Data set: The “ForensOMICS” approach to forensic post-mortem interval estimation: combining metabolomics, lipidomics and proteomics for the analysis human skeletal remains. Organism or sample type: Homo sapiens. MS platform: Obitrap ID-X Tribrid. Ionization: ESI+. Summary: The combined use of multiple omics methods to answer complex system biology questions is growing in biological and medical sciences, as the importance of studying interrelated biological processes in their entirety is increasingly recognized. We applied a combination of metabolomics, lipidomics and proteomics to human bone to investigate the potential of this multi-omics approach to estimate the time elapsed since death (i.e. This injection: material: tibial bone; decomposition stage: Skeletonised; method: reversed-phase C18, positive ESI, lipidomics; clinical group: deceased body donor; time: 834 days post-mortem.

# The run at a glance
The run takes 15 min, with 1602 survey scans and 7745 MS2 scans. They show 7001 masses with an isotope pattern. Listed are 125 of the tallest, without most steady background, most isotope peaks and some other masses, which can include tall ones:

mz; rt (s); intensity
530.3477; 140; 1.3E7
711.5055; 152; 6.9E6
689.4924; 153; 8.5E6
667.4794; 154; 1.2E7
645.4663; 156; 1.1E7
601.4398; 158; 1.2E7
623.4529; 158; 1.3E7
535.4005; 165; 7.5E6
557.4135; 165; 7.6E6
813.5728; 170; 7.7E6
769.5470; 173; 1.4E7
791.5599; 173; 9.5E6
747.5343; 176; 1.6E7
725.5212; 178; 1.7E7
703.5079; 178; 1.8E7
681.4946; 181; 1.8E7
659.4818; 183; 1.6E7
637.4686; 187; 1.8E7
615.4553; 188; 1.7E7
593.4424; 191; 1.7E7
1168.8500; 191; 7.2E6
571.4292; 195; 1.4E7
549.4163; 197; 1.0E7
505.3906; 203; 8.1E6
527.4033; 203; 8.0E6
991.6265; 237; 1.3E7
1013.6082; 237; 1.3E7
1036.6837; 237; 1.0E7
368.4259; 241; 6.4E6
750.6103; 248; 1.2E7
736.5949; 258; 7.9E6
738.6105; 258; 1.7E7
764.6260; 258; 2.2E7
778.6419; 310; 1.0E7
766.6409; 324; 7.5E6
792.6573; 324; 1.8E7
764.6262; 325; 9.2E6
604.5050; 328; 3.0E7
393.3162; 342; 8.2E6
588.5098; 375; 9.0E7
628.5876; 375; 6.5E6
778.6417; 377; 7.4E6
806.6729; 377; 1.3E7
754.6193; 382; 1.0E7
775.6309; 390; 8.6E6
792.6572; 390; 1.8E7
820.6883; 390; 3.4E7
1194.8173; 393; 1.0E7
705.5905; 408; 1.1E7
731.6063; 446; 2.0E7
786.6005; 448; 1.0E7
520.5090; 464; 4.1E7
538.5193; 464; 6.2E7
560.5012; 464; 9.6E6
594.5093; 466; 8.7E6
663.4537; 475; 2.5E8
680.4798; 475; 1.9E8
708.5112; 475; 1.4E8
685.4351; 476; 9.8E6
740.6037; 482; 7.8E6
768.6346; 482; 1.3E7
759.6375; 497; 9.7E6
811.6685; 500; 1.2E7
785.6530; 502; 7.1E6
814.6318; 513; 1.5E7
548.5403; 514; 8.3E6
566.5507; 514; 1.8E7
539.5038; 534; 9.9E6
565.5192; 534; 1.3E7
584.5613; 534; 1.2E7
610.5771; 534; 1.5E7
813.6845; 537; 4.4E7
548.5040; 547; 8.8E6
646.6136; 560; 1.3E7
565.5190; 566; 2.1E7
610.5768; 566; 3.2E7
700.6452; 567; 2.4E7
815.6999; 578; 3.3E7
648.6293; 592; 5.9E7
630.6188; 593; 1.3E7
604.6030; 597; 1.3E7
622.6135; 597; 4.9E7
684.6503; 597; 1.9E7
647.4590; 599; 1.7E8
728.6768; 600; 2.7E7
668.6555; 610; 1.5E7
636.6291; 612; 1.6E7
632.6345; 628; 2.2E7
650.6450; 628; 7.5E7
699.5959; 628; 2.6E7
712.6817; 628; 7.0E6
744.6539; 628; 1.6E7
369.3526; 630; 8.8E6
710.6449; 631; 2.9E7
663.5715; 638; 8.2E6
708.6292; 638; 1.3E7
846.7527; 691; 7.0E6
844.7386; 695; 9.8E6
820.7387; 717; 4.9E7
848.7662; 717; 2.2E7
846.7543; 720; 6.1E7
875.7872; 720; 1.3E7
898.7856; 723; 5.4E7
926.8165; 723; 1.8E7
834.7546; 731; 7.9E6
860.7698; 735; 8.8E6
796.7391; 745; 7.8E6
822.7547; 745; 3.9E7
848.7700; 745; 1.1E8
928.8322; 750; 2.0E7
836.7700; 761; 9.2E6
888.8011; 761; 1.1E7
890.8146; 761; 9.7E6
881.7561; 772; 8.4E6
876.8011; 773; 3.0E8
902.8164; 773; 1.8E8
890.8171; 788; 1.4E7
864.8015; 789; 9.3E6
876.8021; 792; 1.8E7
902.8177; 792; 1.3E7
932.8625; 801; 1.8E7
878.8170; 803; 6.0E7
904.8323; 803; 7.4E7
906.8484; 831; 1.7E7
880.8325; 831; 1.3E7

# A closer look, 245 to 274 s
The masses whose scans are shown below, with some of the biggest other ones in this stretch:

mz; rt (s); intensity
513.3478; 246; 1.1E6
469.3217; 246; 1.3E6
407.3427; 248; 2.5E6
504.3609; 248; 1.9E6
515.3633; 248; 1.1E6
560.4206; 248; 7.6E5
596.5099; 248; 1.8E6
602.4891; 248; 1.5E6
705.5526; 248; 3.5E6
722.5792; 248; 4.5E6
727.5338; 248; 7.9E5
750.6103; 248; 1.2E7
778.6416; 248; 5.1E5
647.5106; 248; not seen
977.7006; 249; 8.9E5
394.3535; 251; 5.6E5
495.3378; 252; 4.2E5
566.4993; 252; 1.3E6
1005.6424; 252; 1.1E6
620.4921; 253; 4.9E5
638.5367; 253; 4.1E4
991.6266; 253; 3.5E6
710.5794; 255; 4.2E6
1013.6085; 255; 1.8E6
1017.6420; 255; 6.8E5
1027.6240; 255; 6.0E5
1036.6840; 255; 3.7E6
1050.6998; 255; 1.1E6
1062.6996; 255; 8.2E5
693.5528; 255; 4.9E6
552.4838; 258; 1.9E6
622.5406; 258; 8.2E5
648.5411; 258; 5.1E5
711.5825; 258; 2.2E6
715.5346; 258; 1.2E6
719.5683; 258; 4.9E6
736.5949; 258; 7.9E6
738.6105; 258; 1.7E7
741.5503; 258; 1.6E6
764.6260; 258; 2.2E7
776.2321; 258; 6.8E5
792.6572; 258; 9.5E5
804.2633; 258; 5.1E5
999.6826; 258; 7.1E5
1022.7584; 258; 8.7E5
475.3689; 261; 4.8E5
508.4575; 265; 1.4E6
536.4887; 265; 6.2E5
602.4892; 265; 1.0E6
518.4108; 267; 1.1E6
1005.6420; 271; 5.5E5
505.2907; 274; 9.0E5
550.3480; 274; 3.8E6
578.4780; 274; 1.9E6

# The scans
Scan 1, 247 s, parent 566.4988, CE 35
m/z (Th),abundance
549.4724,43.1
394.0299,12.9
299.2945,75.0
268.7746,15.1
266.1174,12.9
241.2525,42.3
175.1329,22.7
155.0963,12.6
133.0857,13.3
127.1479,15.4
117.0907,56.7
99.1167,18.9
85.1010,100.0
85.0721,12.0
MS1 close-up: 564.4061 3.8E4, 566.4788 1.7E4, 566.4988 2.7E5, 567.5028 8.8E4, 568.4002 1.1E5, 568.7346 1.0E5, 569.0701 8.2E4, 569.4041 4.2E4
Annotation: C31H68NO7+; most likely C31H64O7 as [M+NH4]+. No structure assigned. Confidence 0.92. Likely class: Organooxygen compounds.
Possible structures for C31H64O7 [M+NH4]+ (probability): CCCCCCCCCCCCCOCC(C)OCC(C)OCC(C)OCC(C)OCC(C)OCC(C)O (in silico), p=0.18 | something else, p=0.82
Peak formulas, by exact mass: m/z 85.1010 C6H13+ | m/z 99.1167 C7H15+ | m/z 117.0907 C6H13O2+ | m/z 127.1479 C9H19+ | m/z 175.1329 C9H19O3+ | m/z 241.2525 C16H33O+ | m/z 299.2945 C19H39O2+ | m/z 549.4724 C31H65O7+ (NH3 lost)

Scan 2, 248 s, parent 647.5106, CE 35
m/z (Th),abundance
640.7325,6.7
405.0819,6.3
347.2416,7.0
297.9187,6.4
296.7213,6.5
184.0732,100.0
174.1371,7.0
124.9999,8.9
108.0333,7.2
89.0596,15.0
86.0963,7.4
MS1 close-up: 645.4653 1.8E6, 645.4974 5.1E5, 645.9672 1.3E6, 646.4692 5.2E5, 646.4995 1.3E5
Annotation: sphingomyelin; SM 30:1;O2; C35H71N2O6P; [M+H]+. Only the total of carbons and double bonds is known.
Peak formulas, by exact mass: m/z 86.0963 C5H12N+ | m/z 124.9999 C2H6O4P+ | m/z 184.0732 C5H15NO4P+

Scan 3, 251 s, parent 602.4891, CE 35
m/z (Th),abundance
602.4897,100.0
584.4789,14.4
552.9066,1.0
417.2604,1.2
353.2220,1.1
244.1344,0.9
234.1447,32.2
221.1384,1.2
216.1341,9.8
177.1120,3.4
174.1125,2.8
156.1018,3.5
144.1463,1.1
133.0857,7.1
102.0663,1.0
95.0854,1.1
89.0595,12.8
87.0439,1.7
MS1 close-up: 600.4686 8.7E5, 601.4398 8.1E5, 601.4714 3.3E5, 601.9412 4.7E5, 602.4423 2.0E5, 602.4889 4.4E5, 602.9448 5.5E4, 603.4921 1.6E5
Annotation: C36H64N3O4+; most likely C36H63N3O4 as [M+H]+. No structure assigned. A better scan would help confirm this. Confidence 0.85. The spectrum may be mixed.
Peak formulas, by exact mass: m/z 87.0439 C4H7O2+ | m/z 156.1018 C8H14NO2+ | m/z 174.1125 C8H16NO3+ | m/z 216.1341 C9H18N3O3+ | m/z 234.1447 C9H20N3O4+ | m/z 584.4789 C36H62N3O3+ (H2O lost) | m/z 602.4897 precursor

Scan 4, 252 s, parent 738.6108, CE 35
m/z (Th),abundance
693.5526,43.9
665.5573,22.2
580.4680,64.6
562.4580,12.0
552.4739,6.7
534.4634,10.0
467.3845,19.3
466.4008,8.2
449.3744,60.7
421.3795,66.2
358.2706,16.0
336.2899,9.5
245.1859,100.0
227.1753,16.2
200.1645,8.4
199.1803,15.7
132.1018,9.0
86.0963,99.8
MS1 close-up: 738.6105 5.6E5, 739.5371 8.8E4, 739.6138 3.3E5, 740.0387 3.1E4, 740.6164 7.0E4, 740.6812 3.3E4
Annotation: Mass differences fit C2H7N to 693.5526. Fragments with one fitting formula: 132.1018 C6H14NO2+, 86.0963 C5H12N+. Often a marker: 86.0963 (leucine or isoleucine immonium); isomers are possible. No formula scored well. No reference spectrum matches.

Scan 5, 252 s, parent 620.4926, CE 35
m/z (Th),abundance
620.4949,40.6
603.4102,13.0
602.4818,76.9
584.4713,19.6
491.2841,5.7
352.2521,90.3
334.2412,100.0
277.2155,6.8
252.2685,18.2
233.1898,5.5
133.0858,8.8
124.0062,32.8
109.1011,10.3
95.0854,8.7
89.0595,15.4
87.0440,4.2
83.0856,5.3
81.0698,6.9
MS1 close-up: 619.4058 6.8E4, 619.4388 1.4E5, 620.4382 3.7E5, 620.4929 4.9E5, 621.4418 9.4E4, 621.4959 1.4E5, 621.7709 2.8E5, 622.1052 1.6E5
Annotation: C34H70NO6S+; most likely C34H69NO6S as [M+H]+. No structure assigned. Confidence 0.97. Likely class: Fatty Acyls.
Peak formulas, by exact mass: m/z 81.0698 C6H9+ | m/z 83.0856 C6H11+ | m/z 87.0440 C4H7O2+ | m/z 95.0854 C7H11+ | m/z 109.1011 C8H13+ | m/z 124.0062 C2H6NO3S+ | m/z 233.1898 C16H25O+ | m/z 252.2685 C17H34N+ | m/z 277.2155 C18H29O2+ | m/z 334.2412 C17H36NO3S+ | m/z 352.2521 C17H38NO4S+ | m/z 584.4713 C34H66NO4S+ (2 H2O lost) | m/z 602.4818 C34H68NO5S+ (H2O lost) | m/z 620.4949 precursor

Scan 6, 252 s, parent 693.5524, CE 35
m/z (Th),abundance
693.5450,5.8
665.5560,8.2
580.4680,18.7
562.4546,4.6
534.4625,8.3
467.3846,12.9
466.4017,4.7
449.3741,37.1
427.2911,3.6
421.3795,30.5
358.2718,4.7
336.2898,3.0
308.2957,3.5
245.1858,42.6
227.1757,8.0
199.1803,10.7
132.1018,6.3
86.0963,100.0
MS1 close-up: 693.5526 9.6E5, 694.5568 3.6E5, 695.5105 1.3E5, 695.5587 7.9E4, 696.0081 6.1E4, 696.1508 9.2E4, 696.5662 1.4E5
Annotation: C39H73N4O6+; most likely C39H72N4O6 as [M+H]+. No structure assigned. Confidence 0.93. Likely class: Peptidomimetics.
Peak formulas, by exact mass: m/z 86.0963 C5H12N+ | m/z 132.1018 C6H14NO2+ | m/z 199.1803 C11H23N2O+ | m/z 227.1757 C12H23N2O2+ | m/z 245.1858 C12H25N2O3+ | m/z 421.3795 C26H49N2O2+ | m/z 449.3741 C27H49N2O3+ | m/z 467.3846 C27H51N2O4+ | m/z 534.4625 C32H60N3O3+ | m/z 580.4680 C33H62N3O5+ | m/z 665.5560 C38H73N4O5+ (CO lost) | m/z 693.5450 precursor

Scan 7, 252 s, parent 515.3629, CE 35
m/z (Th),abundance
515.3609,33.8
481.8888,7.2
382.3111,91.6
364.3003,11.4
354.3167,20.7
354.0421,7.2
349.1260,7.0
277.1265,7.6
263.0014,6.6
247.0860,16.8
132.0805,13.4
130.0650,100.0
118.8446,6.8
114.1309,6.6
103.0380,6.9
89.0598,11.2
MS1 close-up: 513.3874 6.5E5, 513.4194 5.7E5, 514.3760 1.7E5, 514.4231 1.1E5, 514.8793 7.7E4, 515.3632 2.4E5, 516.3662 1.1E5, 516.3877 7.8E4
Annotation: Tentative composition C34H47N2O2+. Confidence 0.76.
Peak formulas, by exact mass: m/z 130.0650 C9H8N+ | m/z 132.0805 C9H10N+ | m/z 247.0860 C16H11N2O+ | m/z 364.3003 C26H38N+ | m/z 382.3111 C26H40NO+ | m/z 515.3609 precursor

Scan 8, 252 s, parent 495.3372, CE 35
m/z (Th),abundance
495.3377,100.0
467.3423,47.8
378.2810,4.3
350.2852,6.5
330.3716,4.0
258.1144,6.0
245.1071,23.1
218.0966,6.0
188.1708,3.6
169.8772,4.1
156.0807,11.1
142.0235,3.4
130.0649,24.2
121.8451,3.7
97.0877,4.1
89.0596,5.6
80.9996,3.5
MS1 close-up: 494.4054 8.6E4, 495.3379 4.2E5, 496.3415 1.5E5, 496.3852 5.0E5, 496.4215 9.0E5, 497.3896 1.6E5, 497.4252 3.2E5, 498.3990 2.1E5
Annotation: Mass differences fit CO to 467.3423. Fragments with one fitting formula: 156.0807 C11H10N+, 130.0649 C9H8N+, 89.0596 C4H9O2+. Often a marker: 130.0649 (indole methylene); isomers are possible. No formula scored well. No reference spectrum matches.

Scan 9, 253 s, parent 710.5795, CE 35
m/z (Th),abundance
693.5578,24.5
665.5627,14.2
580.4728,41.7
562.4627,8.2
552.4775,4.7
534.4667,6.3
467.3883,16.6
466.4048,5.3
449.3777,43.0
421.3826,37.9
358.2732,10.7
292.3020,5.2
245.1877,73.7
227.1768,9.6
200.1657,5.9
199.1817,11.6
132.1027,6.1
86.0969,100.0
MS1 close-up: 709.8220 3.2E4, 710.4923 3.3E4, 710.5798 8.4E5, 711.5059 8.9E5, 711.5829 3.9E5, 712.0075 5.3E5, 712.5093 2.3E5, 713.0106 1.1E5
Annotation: Elutes with scan 6, and together they fit one molecule, C39H72N4O6, as [M+H]+ there and [M+NH4]+ here. So this ion is probably C39H76N5O6+.
Peak formulas, by exact mass: m/z 86.0969 C5H12N+ | m/z 132.1027 C6H14NO2+ | m/z 245.1877 C15H23N3+• | m/z 358.2732 C23H36NO2+ | m/z 534.4667 C37H60NO+ | m/z 552.4775 C37H62NO2+

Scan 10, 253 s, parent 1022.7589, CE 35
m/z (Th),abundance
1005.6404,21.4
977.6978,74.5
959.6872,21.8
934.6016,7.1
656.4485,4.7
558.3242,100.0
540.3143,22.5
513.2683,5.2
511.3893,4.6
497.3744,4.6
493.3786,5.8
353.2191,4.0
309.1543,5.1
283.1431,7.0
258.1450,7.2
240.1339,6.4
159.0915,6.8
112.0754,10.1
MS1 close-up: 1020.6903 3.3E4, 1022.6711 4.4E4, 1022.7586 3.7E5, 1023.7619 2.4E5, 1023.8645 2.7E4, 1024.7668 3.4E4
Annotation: Mass differences fit C2H7N to 977.6978. Fragments with one fitting formula: 159.0915 C10H11N2+, 112.0754 C6H10NO+. No formula scored well. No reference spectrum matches.

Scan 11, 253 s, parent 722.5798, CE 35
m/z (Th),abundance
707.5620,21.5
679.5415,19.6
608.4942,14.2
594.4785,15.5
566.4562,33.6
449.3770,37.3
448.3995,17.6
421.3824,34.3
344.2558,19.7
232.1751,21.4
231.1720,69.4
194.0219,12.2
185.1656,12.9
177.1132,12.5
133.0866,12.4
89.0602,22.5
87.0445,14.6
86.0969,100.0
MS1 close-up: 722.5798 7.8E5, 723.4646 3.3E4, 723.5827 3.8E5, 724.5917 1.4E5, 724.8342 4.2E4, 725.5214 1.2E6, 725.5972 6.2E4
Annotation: Tentative composition C40H76N5O6+. A better scan would help confirm this. Confidence 0.72.
Peak formulas, by exact mass: m/z 86.0969 C5H12N+ | m/z 87.0445 C4H7O2+ | m/z 231.1720 C14H21N3+• | m/z 566.4562 C37H60NO3+

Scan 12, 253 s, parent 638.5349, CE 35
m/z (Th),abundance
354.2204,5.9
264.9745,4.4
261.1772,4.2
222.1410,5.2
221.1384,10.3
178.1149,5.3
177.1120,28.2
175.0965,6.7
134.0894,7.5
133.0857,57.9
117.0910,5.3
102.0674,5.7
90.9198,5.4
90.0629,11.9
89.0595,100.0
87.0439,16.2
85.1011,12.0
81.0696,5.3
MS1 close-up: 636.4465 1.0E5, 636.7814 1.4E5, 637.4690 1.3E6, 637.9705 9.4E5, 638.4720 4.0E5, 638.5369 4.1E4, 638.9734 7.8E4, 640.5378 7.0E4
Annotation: Tentative composition C38H72NO6+. Confidence 0.50. The spectrum may be mixed.
Peak formulas, by exact mass: m/z 81.0696 C6H9+ | m/z 85.1011 C6H13+ | m/z 87.0439 C4H7O2+ | m/z 117.0910 C6H13O2+ | m/z 175.0965 C8H15O4+

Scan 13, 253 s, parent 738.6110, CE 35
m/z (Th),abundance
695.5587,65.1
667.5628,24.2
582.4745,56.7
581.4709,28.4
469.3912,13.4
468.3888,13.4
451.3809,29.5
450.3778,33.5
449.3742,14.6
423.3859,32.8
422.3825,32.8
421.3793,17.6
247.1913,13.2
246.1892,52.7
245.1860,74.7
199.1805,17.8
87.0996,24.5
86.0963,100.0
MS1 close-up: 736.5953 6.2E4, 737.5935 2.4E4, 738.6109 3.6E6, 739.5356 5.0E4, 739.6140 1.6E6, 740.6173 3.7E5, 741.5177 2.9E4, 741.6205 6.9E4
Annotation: Fragments with one fitting formula: 86.0963 C5H12N+. Often a marker: 86.0963 (leucine or isoleucine immonium); isomers are possible. No formula scored well. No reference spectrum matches.

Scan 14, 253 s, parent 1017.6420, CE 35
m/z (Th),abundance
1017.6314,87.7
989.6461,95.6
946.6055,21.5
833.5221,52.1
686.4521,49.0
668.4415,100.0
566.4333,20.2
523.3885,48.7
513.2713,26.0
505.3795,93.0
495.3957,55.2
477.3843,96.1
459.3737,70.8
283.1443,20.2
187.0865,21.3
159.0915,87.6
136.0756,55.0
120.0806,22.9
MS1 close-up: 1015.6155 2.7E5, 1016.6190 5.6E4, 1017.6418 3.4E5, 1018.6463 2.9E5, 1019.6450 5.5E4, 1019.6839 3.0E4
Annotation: Mass differences fit CO to 989.6461. Fragments with one fitting formula: 159.0915 C10H11N2+, 136.0756 C8H10NO+, 120.0806 C8H10N+. Often a marker: 159.0915 (tryptophan immonium), 136.0756 (tyrosine immonium), 120.0806 (phenylalanine immonium); isomers are possible. No formula scored well. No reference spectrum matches.

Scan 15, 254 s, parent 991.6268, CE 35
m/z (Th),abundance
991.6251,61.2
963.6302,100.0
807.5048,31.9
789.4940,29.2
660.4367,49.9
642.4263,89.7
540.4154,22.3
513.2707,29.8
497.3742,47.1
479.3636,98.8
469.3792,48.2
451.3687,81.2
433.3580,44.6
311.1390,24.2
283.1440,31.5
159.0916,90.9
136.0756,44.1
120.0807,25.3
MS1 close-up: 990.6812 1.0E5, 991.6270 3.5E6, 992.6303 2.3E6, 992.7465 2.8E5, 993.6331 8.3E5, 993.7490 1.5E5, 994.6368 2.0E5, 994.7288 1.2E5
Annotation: Tentative composition C58H83N6O8+. Confidence 0.50.
Peak formulas, by exact mass: m/z 120.0807 C8H10N+ | m/z 136.0756 C8H10NO+ | m/z 159.0916 C10H11N2+ | m/z 283.1440 C17H19N2O2+ | m/z 311.1390 C18H19N2O3+ | m/z 433.3580 C30H45N2+ | m/z 451.3687 C30H47N2O+ | m/z 469.3792 C30H49N2O2+ | m/z 479.3636 C31H47N2O2+ | m/z 497.3742 C31H49N2O3+ | m/z 513.2707 C27H37N4O6+ | m/z 642.4263 C40H56N3O4+ | m/z 660.4367 C40H58N3O5+ | m/z 789.4940 C49H65N4O5+ | m/z 807.5048 C49H67N4O6+ | m/z 963.6302 C57H83N6O7+ (CO lost) | m/z 991.6251 precursor

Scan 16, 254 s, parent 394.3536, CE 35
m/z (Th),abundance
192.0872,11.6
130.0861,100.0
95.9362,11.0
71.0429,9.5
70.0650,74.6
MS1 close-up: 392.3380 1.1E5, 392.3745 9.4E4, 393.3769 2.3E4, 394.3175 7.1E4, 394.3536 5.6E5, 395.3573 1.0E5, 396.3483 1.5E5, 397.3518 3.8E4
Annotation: Fragments with one fitting formula: 130.0861 C6H12NO2+, 70.0650 C4H8N+. Often a marker: 70.0650 (proline immonium); isomers are possible. No formula scored well. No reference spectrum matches.

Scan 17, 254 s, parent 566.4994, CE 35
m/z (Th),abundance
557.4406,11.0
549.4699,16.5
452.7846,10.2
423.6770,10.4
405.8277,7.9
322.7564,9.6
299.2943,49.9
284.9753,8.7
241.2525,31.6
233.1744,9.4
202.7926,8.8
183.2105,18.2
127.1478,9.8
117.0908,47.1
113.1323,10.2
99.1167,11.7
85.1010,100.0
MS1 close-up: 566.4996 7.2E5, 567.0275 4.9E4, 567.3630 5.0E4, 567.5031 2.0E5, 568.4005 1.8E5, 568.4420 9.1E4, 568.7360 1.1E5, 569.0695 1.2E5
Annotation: C31H68NO7+; most likely C31H64O7 as [M+NH4]+. No structure assigned. Confidence 0.92. Likely class: Organooxygen compounds.
Possible structures for C31H64O7 [M+NH4]+ (probability): CCCCCCCCCCCCCOCC(C)OCC(C)OCC(C)OCC(C)OCC(C)OCC(C)O (in silico), p=0.18 | something else, p=0.82
Peak formulas, by exact mass: m/z 85.1010 C6H13+ | m/z 99.1167 C7H15+ | m/z 113.1323 C8H17+ | m/z 117.0908 C6H13O2+ | m/z 127.1478 C9H19+ | m/z 183.2105 C13H27+ | m/z 233.1744 C12H25O4+ | m/z 241.2525 C16H33O+ | m/z 299.2943 C19H39O2+ | m/z 549.4699 C31H65O7+ (NH3 lost)

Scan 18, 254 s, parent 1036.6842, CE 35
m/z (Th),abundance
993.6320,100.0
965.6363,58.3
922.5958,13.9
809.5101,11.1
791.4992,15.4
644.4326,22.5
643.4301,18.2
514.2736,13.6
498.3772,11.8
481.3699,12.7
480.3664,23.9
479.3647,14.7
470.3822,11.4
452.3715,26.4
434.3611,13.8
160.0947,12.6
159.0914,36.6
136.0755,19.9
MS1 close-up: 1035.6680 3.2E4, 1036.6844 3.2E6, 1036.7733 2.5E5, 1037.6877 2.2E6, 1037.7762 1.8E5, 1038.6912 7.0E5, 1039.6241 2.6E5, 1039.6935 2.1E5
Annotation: Fragments with one fitting formula: 159.0914 C10H11N2+, 136.0755 C8H10NO+. Often a marker: 159.0914 (tryptophan immonium), 136.0755 (tyrosine immonium); isomers are possible. No formula scored well. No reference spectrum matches.

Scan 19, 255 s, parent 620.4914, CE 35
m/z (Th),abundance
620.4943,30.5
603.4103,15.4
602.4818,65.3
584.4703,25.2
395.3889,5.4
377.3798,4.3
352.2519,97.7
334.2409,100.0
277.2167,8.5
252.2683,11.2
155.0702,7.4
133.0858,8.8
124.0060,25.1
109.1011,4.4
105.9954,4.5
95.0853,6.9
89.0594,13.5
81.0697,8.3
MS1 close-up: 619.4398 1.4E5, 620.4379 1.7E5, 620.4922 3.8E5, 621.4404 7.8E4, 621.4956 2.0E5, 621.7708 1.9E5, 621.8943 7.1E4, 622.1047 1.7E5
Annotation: C34H70NO6S+; most likely C34H69NO6S as [M+H]+. No structure assigned. Confidence 0.91. Likely class: Fatty Acyls.
Possible structures for C34H69NO6S [M+H]+ (probability): Sulfobacin A, CC(C)CCCCCCCCCCCC(O)CC(=O)NC(CS(=O)(=O)O)C(O)CCCCCCCCCCCC(C)C, p=0.54 | CCCCCCCCCCCCCCCC(O)C(=O)NC(CS(=O)(=O)O)C(O)CCCCCCCCCCCCCC, p=0.09 | something else, p=0.37
Peak formulas, by exact mass: m/z 81.0697 C6H9+ | m/z 95.0853 C7H11+ | m/z 105.9954 C2H4NO2S+ | m/z 109.1011 C8H13+ | m/z 124.0060 C2H6NO3S+ | m/z 155.0702 C8H11O3+ | m/z 252.2683 C17H34N+ | m/z 277.2167 C18H29O2+ | m/z 334.2409 C17H36NO3S+ | m/z 352.2519 C17H38NO4S+ | m/z 395.3889 C26H51O2+ | m/z 584.4703 C34H66NO4S+ (2 H2O lost) | m/z 602.4818 C34H68NO5S+ (H2O lost) | m/z 620.4943 precursor

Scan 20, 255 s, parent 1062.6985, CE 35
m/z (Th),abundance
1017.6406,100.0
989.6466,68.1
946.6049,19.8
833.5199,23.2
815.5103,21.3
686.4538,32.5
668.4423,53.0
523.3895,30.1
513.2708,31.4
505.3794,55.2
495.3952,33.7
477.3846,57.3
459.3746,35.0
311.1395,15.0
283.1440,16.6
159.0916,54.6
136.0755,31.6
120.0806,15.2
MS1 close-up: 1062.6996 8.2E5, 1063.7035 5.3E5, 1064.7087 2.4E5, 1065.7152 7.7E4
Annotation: Mass differences fit C2H7N to 1017.6406. Fragments with one fitting formula: 159.0916 C10H11N2+, 136.0755 C8H10NO+, 120.0806 C8H10N+. Often a marker: 159.0916 (tryptophan immonium), 136.0755 (tyrosine immonium), 120.0806 (phenylalanine immonium); isomers are possible. No formula scored well. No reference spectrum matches.

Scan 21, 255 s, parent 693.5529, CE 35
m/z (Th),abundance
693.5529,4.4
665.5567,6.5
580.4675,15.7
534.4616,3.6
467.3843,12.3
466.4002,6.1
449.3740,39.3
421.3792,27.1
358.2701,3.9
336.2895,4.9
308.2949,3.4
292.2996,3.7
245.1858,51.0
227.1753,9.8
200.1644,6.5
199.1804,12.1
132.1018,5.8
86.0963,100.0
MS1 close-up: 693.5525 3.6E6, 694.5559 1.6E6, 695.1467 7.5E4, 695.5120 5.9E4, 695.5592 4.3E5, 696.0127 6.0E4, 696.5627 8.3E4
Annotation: C39H73N4O6+; most likely C39H72N4O6 as [M+H]+. No structure assigned. Confidence 0.93. Likely class: Peptidomimetics.
Peak formulas, by exact mass: m/z 86.0963 C5H12N+ | m/z 132.1018 C6H14NO2+ | m/z 199.1804 C11H23N2O+ | m/z 200.1644 C11H22NO2+ | m/z 227.1753 C12H23N2O2+ | m/z 245.1858 C12H25N2O3+ | m/z 336.2895 C21H38NO2+ | m/z 421.3792 C26H49N2O2+ | m/z 449.3740 C27H49N2O3+ | m/z 466.4002 C27H52N3O3+ | m/z 467.3843 C27H51N2O4+ | m/z 580.4675 C33H62N3O5+ | m/z 665.5567 C38H73N4O5+ (CO lost) | m/z 693.5529 precursor

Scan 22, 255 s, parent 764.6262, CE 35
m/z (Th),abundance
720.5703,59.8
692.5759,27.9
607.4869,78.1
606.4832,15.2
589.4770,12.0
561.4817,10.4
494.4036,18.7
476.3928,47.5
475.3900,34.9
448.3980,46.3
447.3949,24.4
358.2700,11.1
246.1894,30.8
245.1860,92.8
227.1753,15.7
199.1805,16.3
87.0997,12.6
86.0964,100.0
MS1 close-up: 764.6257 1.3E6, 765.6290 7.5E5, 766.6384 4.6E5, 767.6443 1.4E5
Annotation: Fragments with one fitting formula: 86.0964 C5H12N+. Often a marker: 86.0964 (leucine or isoleucine immonium); isomers are possible. No formula scored well. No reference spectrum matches.

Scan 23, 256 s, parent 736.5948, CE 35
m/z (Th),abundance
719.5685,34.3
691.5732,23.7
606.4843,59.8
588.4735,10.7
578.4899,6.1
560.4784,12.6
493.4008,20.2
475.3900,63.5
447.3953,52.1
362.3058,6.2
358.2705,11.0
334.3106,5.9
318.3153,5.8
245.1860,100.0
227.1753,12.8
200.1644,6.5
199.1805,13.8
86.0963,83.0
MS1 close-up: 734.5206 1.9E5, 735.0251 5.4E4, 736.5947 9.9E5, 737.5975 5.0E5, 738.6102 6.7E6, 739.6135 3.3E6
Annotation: Mass differences fit NH3 to 719.5685, CH3NO to 691.5732. Fragments with one fitting formula: 86.0963 C5H12N+. Often a marker: 86.0963 (leucine or isoleucine immonium); isomers are possible. No formula scored well. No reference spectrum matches.

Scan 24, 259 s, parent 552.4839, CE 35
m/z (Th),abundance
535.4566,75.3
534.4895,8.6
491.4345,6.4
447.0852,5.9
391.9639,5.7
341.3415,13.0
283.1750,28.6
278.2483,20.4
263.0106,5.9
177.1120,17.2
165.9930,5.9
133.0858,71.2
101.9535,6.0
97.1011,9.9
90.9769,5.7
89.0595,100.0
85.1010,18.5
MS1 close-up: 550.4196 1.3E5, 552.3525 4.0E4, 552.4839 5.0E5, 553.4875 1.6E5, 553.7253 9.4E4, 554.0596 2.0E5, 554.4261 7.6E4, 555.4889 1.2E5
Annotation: Composition C30H66NO7+; not identified further. Confidence 0.99. Likely class: Organooxygen compounds.
Peak formulas, by exact mass: m/z 85.1010 C6H13+ | m/z 97.1011 C7H13+ | m/z 278.2483 C18H32NO+ | m/z 283.1750 C12H27O7+ | m/z 535.4566 C30H63O7+ (NH3 lost)

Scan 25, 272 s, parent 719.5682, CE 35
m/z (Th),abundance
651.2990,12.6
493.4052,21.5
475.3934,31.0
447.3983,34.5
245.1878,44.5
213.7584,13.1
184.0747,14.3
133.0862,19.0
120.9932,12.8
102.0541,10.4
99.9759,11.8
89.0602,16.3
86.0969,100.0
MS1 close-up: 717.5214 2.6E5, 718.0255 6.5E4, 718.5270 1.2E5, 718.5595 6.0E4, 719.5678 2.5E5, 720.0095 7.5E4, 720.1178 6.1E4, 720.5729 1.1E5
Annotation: Tentative composition C39H80N2O7P+. A better scan would help confirm this.

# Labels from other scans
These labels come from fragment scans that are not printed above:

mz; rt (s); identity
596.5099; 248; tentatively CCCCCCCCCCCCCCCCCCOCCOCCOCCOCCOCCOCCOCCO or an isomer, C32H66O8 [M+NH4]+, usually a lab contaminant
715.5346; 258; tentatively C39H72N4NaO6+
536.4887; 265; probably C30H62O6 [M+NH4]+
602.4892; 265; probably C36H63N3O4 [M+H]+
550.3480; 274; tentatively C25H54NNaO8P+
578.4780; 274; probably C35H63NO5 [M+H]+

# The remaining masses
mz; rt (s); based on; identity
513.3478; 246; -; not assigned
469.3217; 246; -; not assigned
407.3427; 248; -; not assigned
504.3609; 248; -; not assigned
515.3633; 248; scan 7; tentatively C34H47N2O2+
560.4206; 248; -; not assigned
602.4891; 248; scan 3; probably C36H63N3O4 [M+H]+ (the spectrum may be mixed)
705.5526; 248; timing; probably [M+H]+ of the molecule that gives 722.5792 (tentatively C40H72N4O6)
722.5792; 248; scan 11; tentatively C40H76N5O6+, which with 705.5526 and 727.5338 fits [M+NH4]+ of C40H72N4O6
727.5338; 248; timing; probably [M+Na]+ of the molecule that gives 722.5792 (tentatively C40H72N4O6)
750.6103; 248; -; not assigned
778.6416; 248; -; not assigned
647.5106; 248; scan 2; SM 30:1;O2, C35H71N2O6P [M+H]+ (not in the survey scan, so doubtful)
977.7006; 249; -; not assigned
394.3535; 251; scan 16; not assigned
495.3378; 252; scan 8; not assigned
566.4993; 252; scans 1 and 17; probably C31H64O7 [M+NH4]+
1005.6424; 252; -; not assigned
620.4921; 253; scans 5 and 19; probably C34H69NO6S [M+H]+
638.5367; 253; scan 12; tentatively C38H72NO6+ (the spectrum may be mixed)
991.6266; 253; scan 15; tentatively C58H83N6O8+
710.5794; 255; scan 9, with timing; probably [M+NH4]+ of the molecule that gives 693.5528 (C39H72N4O6)
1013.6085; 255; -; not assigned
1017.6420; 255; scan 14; not assigned
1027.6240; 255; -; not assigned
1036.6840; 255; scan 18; not assigned
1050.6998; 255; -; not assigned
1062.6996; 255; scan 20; not assigned
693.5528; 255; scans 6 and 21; probably C39H72N4O6 [M+H]+
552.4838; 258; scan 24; C30H66NO7+, in a PEG-type series, so probably a contaminant
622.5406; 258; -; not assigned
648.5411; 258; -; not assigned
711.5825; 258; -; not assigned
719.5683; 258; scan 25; tentatively C39H80N2O7P+, which with 741.5503 and 736.5949 fits [M+H]+ of C39H79N2O7P
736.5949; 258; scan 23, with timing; probably [M+NH4]+ of the molecule that gives 719.5683 (tentatively C39H79N2O7P)
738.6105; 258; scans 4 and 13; not assigned
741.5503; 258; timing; probably [M+Na]+ of the molecule that gives 719.5683 (tentatively C39H79N2O7P)
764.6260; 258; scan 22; not assigned
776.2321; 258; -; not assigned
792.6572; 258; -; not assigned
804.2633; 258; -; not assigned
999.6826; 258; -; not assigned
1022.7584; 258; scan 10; not assigned
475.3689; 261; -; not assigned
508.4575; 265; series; probably an ethoxylated polymer, one of a series with steps of C2H4O
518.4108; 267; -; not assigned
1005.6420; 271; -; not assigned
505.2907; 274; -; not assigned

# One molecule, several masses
- At 248 s, 3 masses probably come from one molecule, C40H72N4O6: 722.5792 [M+NH4]+, 705.5526 [M+H]+ and 727.5338 [M+Na]+.
- At 255 s, 2 masses probably come from one molecule, C39H72N4O6: 693.5528 [M+H]+ and 710.5794 [M+NH4]+.
- At 258 s, 3 masses probably come from one molecule, C39H79N2O7P: 719.5683 [M+H]+, 741.5503 [M+Na]+ and 736.5949 [M+NH4]+.